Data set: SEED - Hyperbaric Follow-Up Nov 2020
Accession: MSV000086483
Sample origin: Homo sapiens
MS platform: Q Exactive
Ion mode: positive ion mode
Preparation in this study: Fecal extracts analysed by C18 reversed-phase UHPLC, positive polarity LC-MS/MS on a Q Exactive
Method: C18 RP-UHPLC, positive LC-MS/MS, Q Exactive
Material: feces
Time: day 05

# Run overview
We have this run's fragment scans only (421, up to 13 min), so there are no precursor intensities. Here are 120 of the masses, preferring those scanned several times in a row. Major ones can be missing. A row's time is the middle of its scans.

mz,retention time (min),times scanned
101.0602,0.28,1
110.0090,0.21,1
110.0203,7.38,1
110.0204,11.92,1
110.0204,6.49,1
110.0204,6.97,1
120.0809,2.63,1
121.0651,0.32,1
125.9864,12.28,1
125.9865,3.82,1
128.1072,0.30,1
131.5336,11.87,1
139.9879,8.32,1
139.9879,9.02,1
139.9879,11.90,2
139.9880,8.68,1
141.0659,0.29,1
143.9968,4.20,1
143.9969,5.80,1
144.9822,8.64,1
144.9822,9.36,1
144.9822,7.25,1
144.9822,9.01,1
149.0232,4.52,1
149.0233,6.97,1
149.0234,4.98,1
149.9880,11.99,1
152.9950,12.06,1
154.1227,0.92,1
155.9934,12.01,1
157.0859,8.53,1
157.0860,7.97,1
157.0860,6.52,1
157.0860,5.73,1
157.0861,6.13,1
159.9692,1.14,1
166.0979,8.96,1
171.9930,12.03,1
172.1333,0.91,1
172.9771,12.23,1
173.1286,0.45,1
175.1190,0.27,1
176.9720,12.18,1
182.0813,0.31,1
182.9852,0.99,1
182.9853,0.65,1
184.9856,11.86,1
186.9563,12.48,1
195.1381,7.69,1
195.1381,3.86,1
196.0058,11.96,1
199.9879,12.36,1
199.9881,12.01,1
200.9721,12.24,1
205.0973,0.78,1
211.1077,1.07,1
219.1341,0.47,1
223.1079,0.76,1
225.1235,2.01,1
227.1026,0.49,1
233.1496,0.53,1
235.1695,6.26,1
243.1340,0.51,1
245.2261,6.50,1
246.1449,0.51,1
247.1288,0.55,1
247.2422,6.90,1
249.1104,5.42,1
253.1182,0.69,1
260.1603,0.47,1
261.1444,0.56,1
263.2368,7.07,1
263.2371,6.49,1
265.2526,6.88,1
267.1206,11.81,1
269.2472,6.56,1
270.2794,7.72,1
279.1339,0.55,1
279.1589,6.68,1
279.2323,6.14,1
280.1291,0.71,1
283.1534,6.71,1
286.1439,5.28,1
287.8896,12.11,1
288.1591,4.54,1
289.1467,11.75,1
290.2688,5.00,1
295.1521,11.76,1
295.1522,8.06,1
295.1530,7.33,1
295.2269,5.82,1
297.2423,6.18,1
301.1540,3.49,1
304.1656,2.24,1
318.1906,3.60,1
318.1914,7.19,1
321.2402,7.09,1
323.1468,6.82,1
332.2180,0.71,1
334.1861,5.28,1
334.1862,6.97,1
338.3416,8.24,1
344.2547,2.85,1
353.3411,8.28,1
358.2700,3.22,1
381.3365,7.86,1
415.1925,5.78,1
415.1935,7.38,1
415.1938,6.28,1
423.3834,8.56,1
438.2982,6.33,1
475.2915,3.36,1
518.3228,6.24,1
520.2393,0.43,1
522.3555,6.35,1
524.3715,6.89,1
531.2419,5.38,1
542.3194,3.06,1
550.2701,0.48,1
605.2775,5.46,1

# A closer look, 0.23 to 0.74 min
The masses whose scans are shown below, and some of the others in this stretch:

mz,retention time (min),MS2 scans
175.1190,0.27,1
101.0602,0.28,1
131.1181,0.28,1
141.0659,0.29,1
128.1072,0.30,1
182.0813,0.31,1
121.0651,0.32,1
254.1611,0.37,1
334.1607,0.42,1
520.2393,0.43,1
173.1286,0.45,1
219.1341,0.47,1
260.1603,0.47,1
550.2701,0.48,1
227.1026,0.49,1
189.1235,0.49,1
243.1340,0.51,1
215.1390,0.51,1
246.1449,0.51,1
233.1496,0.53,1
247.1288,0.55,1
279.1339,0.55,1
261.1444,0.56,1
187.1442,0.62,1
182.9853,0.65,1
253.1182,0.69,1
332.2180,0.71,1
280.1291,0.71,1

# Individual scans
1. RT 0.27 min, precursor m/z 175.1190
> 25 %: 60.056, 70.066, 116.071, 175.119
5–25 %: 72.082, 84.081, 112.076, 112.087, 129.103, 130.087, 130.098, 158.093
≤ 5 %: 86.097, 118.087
[M+H]+, C6H14N4O2, N=C(N)NCCCC(N)C(=O)O, Arginine [level 2].
Assigned peaks: 70.066 = C4H8N+ (C2H7N3O2 lost) | 72.082 = C4H10N+ (C2H5N3O2 lost) | 112.087 = C5H10N3+ (CH5NO2 lost) | 116.071 = C5H10NO2+ (piece *CCCC(N)C(=O)O) | 130.098 = C5H12N3O+ (CH3NO lost) | 158.093 = C6H12N3O2+ (NH3 lost) | 175.119 = C6H15N4O2+ precursor

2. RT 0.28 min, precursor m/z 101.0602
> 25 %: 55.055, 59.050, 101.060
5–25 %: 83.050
Ion C5H9O2+, likely [M+H]+ of C5H8O2; structure open. (p = 0.99).
Chance of each structure for C5H8O2 [M+H]+: 5-valerolactone, O=C1CCCCO1: 44% | Gamma-Valerolactone, CC1CCC(=O)O1: 5% | something else: 51%
Assigned peaks: 55.055 = C4H7+ (CH2O2 lost) | 59.050 = C3H7O+ (C2H2O lost) | 83.050 = C5H7O+ (H2O lost) | 101.060 = C5H9O2+ precursor

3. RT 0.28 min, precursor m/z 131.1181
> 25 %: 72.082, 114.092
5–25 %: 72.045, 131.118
[M+H]+ of C6H14N2O: N-acetylputrescine, CC(=O)NCCCCN. (p = 1.00). Class: Carboximidic acids and derivatives.
Chance of each structure for C6H14N2O [M+H]+: N-acetylputrescine, CC(=O)NCCCCN: 100% | something else: 0%
Assigned peaks: 72.045 = C3H6NO+ (C3H9N lost) | 72.082 = C4H10N+ (piece *CCCCN) | 114.092 = C6H12NO+ (NH3 lost) | 131.118 = C6H15N2O+ precursor

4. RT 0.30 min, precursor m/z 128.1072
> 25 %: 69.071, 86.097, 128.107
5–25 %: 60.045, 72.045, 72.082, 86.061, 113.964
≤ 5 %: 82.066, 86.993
The ion is C7H14NO+. (p = 1.00).
Assigned peaks: 60.045 = C2H6NO+ (C5H8 lost) | 69.071 = C5H9+ (C2H5NO lost) | 72.045 = C3H6NO+ (C4H8 lost) | 72.082 = C4H10N+ (C3H4O lost) | 82.066 = C5H8N+ (C2H6O lost) | 86.061 = C4H8NO+ (C3H6 lost) | 86.097 = C5H12N+ (C2H2O lost) | 128.107 = C7H14NO+ precursor

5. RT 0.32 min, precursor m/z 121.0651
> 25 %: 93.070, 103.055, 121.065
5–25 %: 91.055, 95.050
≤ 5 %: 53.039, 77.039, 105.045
The ion is C8H9O+. (p = 1.00).
Assigned peaks: 53.039 = C4H5+ (C4H4O lost) | 77.039 = C6H5+ (C2H4O lost) | 91.055 = C7H7+ (CH2O lost) | 93.070 = C7H9+ (CO lost) | 95.050 = C6H7O+ (C2H2 lost) | 103.055 = C8H7+ (H2O lost) | 121.065 = C8H9O+ precursor

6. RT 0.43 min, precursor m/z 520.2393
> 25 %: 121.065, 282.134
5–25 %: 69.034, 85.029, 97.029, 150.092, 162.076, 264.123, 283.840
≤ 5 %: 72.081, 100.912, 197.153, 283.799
Level 4: C23H38NO12+.
Assigned peaks: 69.034 = C4H5O+ | 85.029 = C4H5O2+ | 97.029 = C5H5O2+ | 121.065 = C8H9O+ | 150.092 = C9H12NO+ | 162.076 = C6H12NO4+ | 264.123 = C14H18NO4+ | 282.134 = C14H20NO5+

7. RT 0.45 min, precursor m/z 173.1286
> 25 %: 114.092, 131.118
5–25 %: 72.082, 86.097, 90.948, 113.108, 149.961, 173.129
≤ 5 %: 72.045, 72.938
The ion is C8H17N2O2+. (p = 1.00). Class: Carboxylic acids and derivatives. Possibly formed in the source.
Assigned peaks: 72.082 = C4H10N+ (C4H7NO2 lost) | 86.097 = C5H12N+ (C3H5NO2 lost) | 113.108 = C6H13N2+ (C2H4O2 lost) | 114.092 = C6H12NO+ (C2H5NO lost) | 131.118 = C6H15N2O+ (C2H2O lost) | 173.129 = C8H17N2O2+ precursor

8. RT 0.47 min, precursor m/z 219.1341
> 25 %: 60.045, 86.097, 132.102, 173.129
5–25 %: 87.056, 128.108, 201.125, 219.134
Serylleucine, C9H18N2O4, [M+H]+, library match (level 2). SMILES CC(C)CC(NC(=O)C(N)CO)C(=O)O Isomers are not excluded. (Organic acids and derivatives / Carboxylic acids and derivatives).
Assigned peaks: 60.045 = C2H6NO+ (C7H13NO3 lost) | 86.097 = C5H12N+ (C4H7NO4 lost) | 87.056 = C3H7N2O+ (C6H12O3 lost) | 128.108 = C7H14NO+ (C2H5NO3 lost) | 132.102 = C6H14NO2+ (C3H5NO2 lost) | 173.129 = C8H17N2O2+ (CH2O2 lost) | 219.134 = C9H19N2O4+ precursor

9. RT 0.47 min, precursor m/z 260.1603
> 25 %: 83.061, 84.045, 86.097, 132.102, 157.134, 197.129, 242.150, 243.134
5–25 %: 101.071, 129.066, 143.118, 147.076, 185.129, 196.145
Ion C11H22N3O4+, likely [M+H]+ of C11H21N3O4; structure open. (p = 0.98). Class: Carboxylic acids and derivatives.
Chance of each structure for C11H21N3O4 [M+H]+: Gln-Ile, CCC(C)C(NC(=O)C(N)CCC(N)=O)C(=O)O: 10% | Gln-Leu, CC(C)CC(NC(=O)C(N)CCC(N)=O)C(=O)O: 6% | something else: 84%
Assigned peaks: 83.061 = C4H7N2+ (C7H15NO4 lost) | 84.045 = C4H6NO+ (C7H16N2O3 lost) | 86.097 = C5H12N+ (C6H10N2O4 lost) | 101.071 = C4H9N2O+ (C7H13NO3 lost) | 129.066 = C5H9N2O2+ (C6H13NO2 lost) | 132.102 = C6H14NO2+ (C5H8N2O2 lost) | 143.118 = C7H15N2O+ (C4H7NO3 lost) | 157.134 = C8H17N2O+ (C3H5NO3 lost) | 185.129 = C9H17N2O2+ (C2H5NO2 lost) | 196.145 = C10H18N3O+ (CH2O2 + H2O lost) | 197.129 = C10H17N2O2+ (CH5NO2 lost) | 242.150 = C11H20N3O3+ (H2O lost) | 243.134 = C11H19N2O4+ (NH3 lost)

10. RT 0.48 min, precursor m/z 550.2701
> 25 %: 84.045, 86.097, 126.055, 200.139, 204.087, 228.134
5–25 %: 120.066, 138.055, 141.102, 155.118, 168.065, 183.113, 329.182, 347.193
Ion C22H40N5O11+, likely [M+H]+ of C22H39N5O11; structure open. (p = 0.98).
Chance of each structure for C22H39N5O11 [M+H]+: CCC(C)C(NC(=O)C(N)CC(=O)NC1OC(CO)C(O)C(O)C1NC(C)=O)C(=O)NC(C(=O)O)C(C)O (in silico): 8% | CCC(C)C(NC(=O)C(N)CC(N)=O)C(=O)NC(C(=O)O)C(C)OC1OC(CO)C(O)C(O)C1NC(C)=O (in silico): 3% | something else: 89%
Assigned peaks: 84.045 = C4H6NO+ | 86.097 = C5H12N+ | 120.066 = C4H10NO3+ | 126.055 = C6H8NO2+ | 138.055 = C7H8NO2+ | 141.102 = C7H13N2O+ | 155.118 = C8H15N2O+ | 168.065 = C8H10NO3+ | 183.113 = C9H15N2O2+ | 200.139 = C9H18N3O2+ | 204.087 = C8H14NO5+ | 228.134 = C10H18N3O3+ | 347.193 = C14H27N4O6+

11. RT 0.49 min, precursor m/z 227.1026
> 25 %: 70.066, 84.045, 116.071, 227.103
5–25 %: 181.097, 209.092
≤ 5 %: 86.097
PyroGlu-Pro, C10H14N2O4, [M+H]+, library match (level 2). SMILES O=C1CCC(C(=O)N2CCCC2C(=O)O)N1.
Assigned peaks: 70.066 = C4H8N+ pyrrolinium (proline/pyrrolidine immonium) | 84.045 = C4H6NO+ (piece *C1CCC(=O)N1) | 116.071 = C5H10NO2+ (C5H5NO2 lost) | 181.097 = C9H13N2O2+ (CH2O2 lost) | 209.092 = C10H13N2O3+ (H2O lost) | 227.103 = C10H15N2O4+ precursor

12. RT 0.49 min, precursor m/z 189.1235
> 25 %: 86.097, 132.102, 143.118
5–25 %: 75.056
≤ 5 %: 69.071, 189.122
Ion C8H17N2O3+, likely [M+H]+ of C8H16N2O3; structure open. (p = 0.98). Class: Carboxylic acids and derivatives.
Chance of each structure for C8H16N2O3 [M+H]+: Gly-Ile, CCC(C)C(NC(=O)CN)C(=O)O: 16% | Gly-Leu, CC(C)CC(NC(=O)CN)C(=O)O: 12% | something else: 72%
Assigned peaks: 75.056 = C2H7N2O+ (C6H10O2 lost) | 86.097 = C5H12N+ (C3H5NO3 lost) | 132.102 = C6H14NO2+ (C2H3NO lost) | 143.118 = C7H15N2O+ (CH2O2 lost) | 189.122 = C8H17N2O3+ precursor

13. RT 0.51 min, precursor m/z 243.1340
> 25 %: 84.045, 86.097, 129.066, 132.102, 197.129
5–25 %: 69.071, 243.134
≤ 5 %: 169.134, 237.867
Elutes with scan 9, and the two masses fit one molecule, C11H21N3O4, as [M+H]+ there and [M+H-NH3]+ here. The ion is then C11H19N2O4+.
Assigned peaks: 69.071 = C5H9+ (C6H10N2O4 lost) | 84.045 = C4H6NO+ (C7H13NO3 lost) | 86.097 = C5H12N+ (C6H7NO4 lost) | 129.066 = C5H9N2O2+ (C6H10O2 lost) | 132.102 = C6H14NO2+ (C5H5NO2 lost) | 169.134 = C9H17N2O+ (C2H2O3 lost) | 197.129 = C10H17N2O2+ (CH2O2 lost) | 243.134 = C11H19N2O4+ precursor

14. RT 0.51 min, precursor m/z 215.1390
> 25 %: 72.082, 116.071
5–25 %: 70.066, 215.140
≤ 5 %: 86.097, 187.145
[M+H]+ of Valylproline (C10H18N2O3); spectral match. CC(C)C(N)C(=O)N1CCCC1C(=O)O. Compound class: Organic acids and derivatives > Carboxylic acids and derivatives.
Assigned peaks: 70.066 = C4H8N+ pyrrolinium (proline/pyrrolidine immonium) | 72.082 = C4H10N+ valine immonium | 86.097 = C5H12N+ (C5H7NO3 lost) | 116.071 = C5H10NO2+ (piece *N1CCCC1C(=O)O) | 215.140 = C10H19N2O3+ precursor

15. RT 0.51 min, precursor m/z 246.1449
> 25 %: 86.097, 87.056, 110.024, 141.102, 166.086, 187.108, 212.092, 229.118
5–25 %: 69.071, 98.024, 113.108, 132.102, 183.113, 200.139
Ion C10H20N3O4+, likely [M+H]+ of C10H19N3O4; structure open. (p = 0.99).
Chance of each structure for C10H19N3O4 [M+H]+: Asparaginyl-Isoleucine, CCC(C)C(NC(=O)C(N)CC(N)=O)C(=O)O: 18% | Asn-Leu, CC(C)CC(NC(=O)C(N)CC(N)=O)C(=O)O: 4% | something else: 78%
Assigned peaks: 69.071 = C5H9+ (C5H11N3O4 lost) | 86.097 = C5H12N+ (C5H8N2O4 lost) | 87.056 = C3H7N2O+ (C7H13NO3 lost) | 98.024 = C4H4NO2+ (C6H16N2O2 lost) | 110.024 = C5H4NO2+ | 113.108 = C6H13N2+ (C4H7NO4 lost) | 132.102 = C6H14NO2+ (C4H6N2O2 lost) | 141.102 = C7H13N2O+ (C3H7NO3 lost) | 166.086 = C9H12NO2+ | 183.113 = C9H15N2O2+ (CH5NO2 lost) | 187.108 = C8H15N2O3+ (C2H5NO lost) | 200.139 = C9H18N3O2+ (CH2O2 lost) | 229.118 = C10H17N2O4+ (NH3 lost)

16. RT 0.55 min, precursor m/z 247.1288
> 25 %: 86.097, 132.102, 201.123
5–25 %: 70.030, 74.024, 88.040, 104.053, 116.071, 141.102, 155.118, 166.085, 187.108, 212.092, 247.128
Ion C10H19N2O5+, likely [M+H]+ of C10H18N2O5; structure open. (p = 0.96).
Chance of each structure for C10H18N2O5 [M+H]+: beta-Aspartylleucine, CC(C)CC(NC(=O)CC(N)C(=O)O)C(=O)O: 43% | Asp-Ile, CCC(C)C(NC(=O)C(N)CC(=O)O)C(=O)O: 3% | something else: 54%
Assigned peaks: 70.030 = C3H4NO+ (C7H15NO4 lost) | 74.024 = C2H4NO2+ (C8H15NO3 lost) | 86.097 = C5H12N+ (C5H7NO5 lost) | 88.040 = C3H6NO2+ (C7H13NO3 lost) | 116.071 = C5H10NO2+ (C5H9NO3 lost) | 132.102 = C6H14NO2+ (C4H5NO3 lost) | 141.102 = C7H13N2O+ (C3H6O4 lost) | 155.118 = C8H15N2O+ (C2H4O4 lost) | 187.108 = C8H15N2O3+ (C2H4O2 lost) | 201.123 = C9H17N2O3+ (CH2O2 lost) | 212.092 = C10H14NO4+ (H2O + NH3 lost) | 247.128 = C10H19N2O5+ precursor

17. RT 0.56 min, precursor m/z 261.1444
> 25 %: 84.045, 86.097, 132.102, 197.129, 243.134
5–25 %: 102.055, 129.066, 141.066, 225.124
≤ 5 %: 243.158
Ion C11H21N2O5+, likely [M+H]+ of C11H20N2O5; structure open. (p = 0.98).
Chance of each structure for C11H20N2O5 [M+H]+: Glu-Leu, CC(C)CC(NC(=O)C(N)CCC(=O)O)C(=O)O: 50% | glutamylisoleucine, CCC(C)C(NC(=O)C(N)CCC(=O)O)C(=O)O: 4% | something else: 46%
Assigned peaks: 84.045 = C4H6NO+ (C7H15NO4 lost) | 86.097 = C5H12N+ (C6H9NO5 lost) | 102.055 = C4H8NO2+ (C7H13NO3 lost) | 129.066 = C5H9N2O2+ (C6H12O3 lost) | 132.102 = C6H14NO2+ (C5H7NO3 lost) | 141.066 = C6H9N2O2+ (C5H12O3 lost) | 197.129 = C10H17N2O2+ (CH2O2 + H2O lost) | 225.124 = C11H17N2O3+ (2 H2O lost) | 243.134 = C11H19N2O4+ (H2O lost)

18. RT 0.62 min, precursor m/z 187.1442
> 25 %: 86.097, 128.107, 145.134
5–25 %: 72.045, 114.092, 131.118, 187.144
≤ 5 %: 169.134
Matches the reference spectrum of N-(5-acetamidopentyl)acetamide. Formula C9H18N2O2, ion [M+H]+, structure CC(=O)NCCCCCNC(C)=O. Compound class: Carboxylic acids and derivatives.
Assigned peaks: 72.045 = C3H6NO+ (C6H13NO lost) | 86.097 = C5H12N+ (C4H7NO2 lost) | 128.107 = C7H14NO+ (piece *CCCCCNC(C)=O) | 145.134 = C7H17N2O+ (C2H2O lost) | 169.134 = C9H17N2O+ (H2O lost) | 187.144 = C9H19N2O2+ precursor

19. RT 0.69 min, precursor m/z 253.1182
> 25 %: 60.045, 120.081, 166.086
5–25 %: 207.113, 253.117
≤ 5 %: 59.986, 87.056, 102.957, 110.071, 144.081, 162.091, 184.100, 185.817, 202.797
Ser-phe, NC(CO)C(=O)NC(Cc1ccccc1)C(=O)O or a close isomer (C12H16N2O4, [M+H]+). (p = 0.93). Class: Carboxylic acids and derivatives.
Assigned peaks: 60.045 = C2H6NO+ (C10H11NO3 lost) | 87.056 = C3H7N2O+ (C9H10O3 lost) | 120.081 = C8H10N+ (C4H7NO4 lost) | 144.081 = C10H10N+ (C2H7NO4 lost) | 162.091 = C10H12NO+ (C2H5NO3 lost) | 166.086 = C9H12NO2+ (C3H5NO2 lost) | 207.113 = C11H15N2O2+ (CH2O2 lost) | 253.117 = C12H17N2O4+ precursor

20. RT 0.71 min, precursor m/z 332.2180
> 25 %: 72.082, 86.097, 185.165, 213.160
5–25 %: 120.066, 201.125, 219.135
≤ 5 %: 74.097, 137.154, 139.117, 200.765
Ion C15H30N3O5+, likely [M+H]+ of C15H29N3O5; structure open. (p = 0.97).
Chance of each structure for C15H29N3O5 [M+H]+: Leu-Val-Thr, CC(C)CC(N)C(=O)NC(C(=O)NC(C(=O)O)C(C)O)C(C)C: 9% | Ile-Val-Thr, CCC(C)C(N)C(=O)NC(C(=O)NC(C(=O)O)C(C)O)C(C)C: 3% | something else: 88%
Assigned peaks: 72.082 = C4H10N+ | 86.097 = C5H12N+ | 120.066 = C4H10NO3+ | 185.165 = C10H21N2O+ (C5H9NO4 lost) | 201.125 = C9H17N2O3+ (C6H13NO2 lost) | 213.160 = C11H21N2O2+ (C4H9NO3 lost) | 219.135 = C9H19N2O4+ (C6H11NO lost)

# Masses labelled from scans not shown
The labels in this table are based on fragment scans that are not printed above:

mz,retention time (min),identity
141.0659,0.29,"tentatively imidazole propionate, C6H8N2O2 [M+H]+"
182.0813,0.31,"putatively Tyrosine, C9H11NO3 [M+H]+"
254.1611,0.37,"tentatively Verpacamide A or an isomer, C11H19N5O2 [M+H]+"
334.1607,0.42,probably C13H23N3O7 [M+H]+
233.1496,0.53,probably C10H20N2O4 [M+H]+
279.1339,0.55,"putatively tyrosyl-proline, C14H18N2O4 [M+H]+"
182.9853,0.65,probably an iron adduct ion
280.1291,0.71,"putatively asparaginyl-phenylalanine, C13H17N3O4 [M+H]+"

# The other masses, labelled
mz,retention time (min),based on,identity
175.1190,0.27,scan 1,"putatively Arginine, C6H14N4O2 [M+H]+"
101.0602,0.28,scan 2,probably C5H8O2 [M+H]+
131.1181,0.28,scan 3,"N-acetylputrescine, C6H14N2O [M+H]+"
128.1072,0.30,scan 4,C7H14NO+
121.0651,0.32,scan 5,C8H9O+
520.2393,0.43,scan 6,C23H38NO12+
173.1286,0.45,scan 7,C8H17N2O2+
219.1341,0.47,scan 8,"putatively Serylleucine or an isomer, C9H18N2O4 [M+H]+"
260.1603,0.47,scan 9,probably C11H21N3O4 [M+H]+
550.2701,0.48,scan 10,probably C22H39N5O11 [M+H]+
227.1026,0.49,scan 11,"putatively PyroGlu-Pro, C10H14N2O4 [M+H]+"
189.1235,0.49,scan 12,probably C8H16N2O3 [M+H]+
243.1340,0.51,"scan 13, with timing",probably [M+H-NH3]+ of the molecule that gives 260.1603 (C11H21N3O4)
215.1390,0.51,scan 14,"putatively Valylproline, C10H18N2O3 [M+H]+"
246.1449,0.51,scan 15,probably C10H19N3O4 [M+H]+
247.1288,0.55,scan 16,probably C10H18N2O5 [M+H]+
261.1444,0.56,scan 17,probably C11H20N2O5 [M+H]+
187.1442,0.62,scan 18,"putatively N-(5-acetamidopentyl)acetamide, C9H18N2O2 [M+H]+"
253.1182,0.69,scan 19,"Ser-phe or an isomer, C12H16N2O4 [M+H]+"
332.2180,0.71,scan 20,probably C15H29N3O5 [M+H]+

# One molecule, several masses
- At 0.47 min, 2 masses probably come from one molecule, C11H21N3O4: 260.1603 [M+H]+ and 243.1340 [M+H-NH3]+.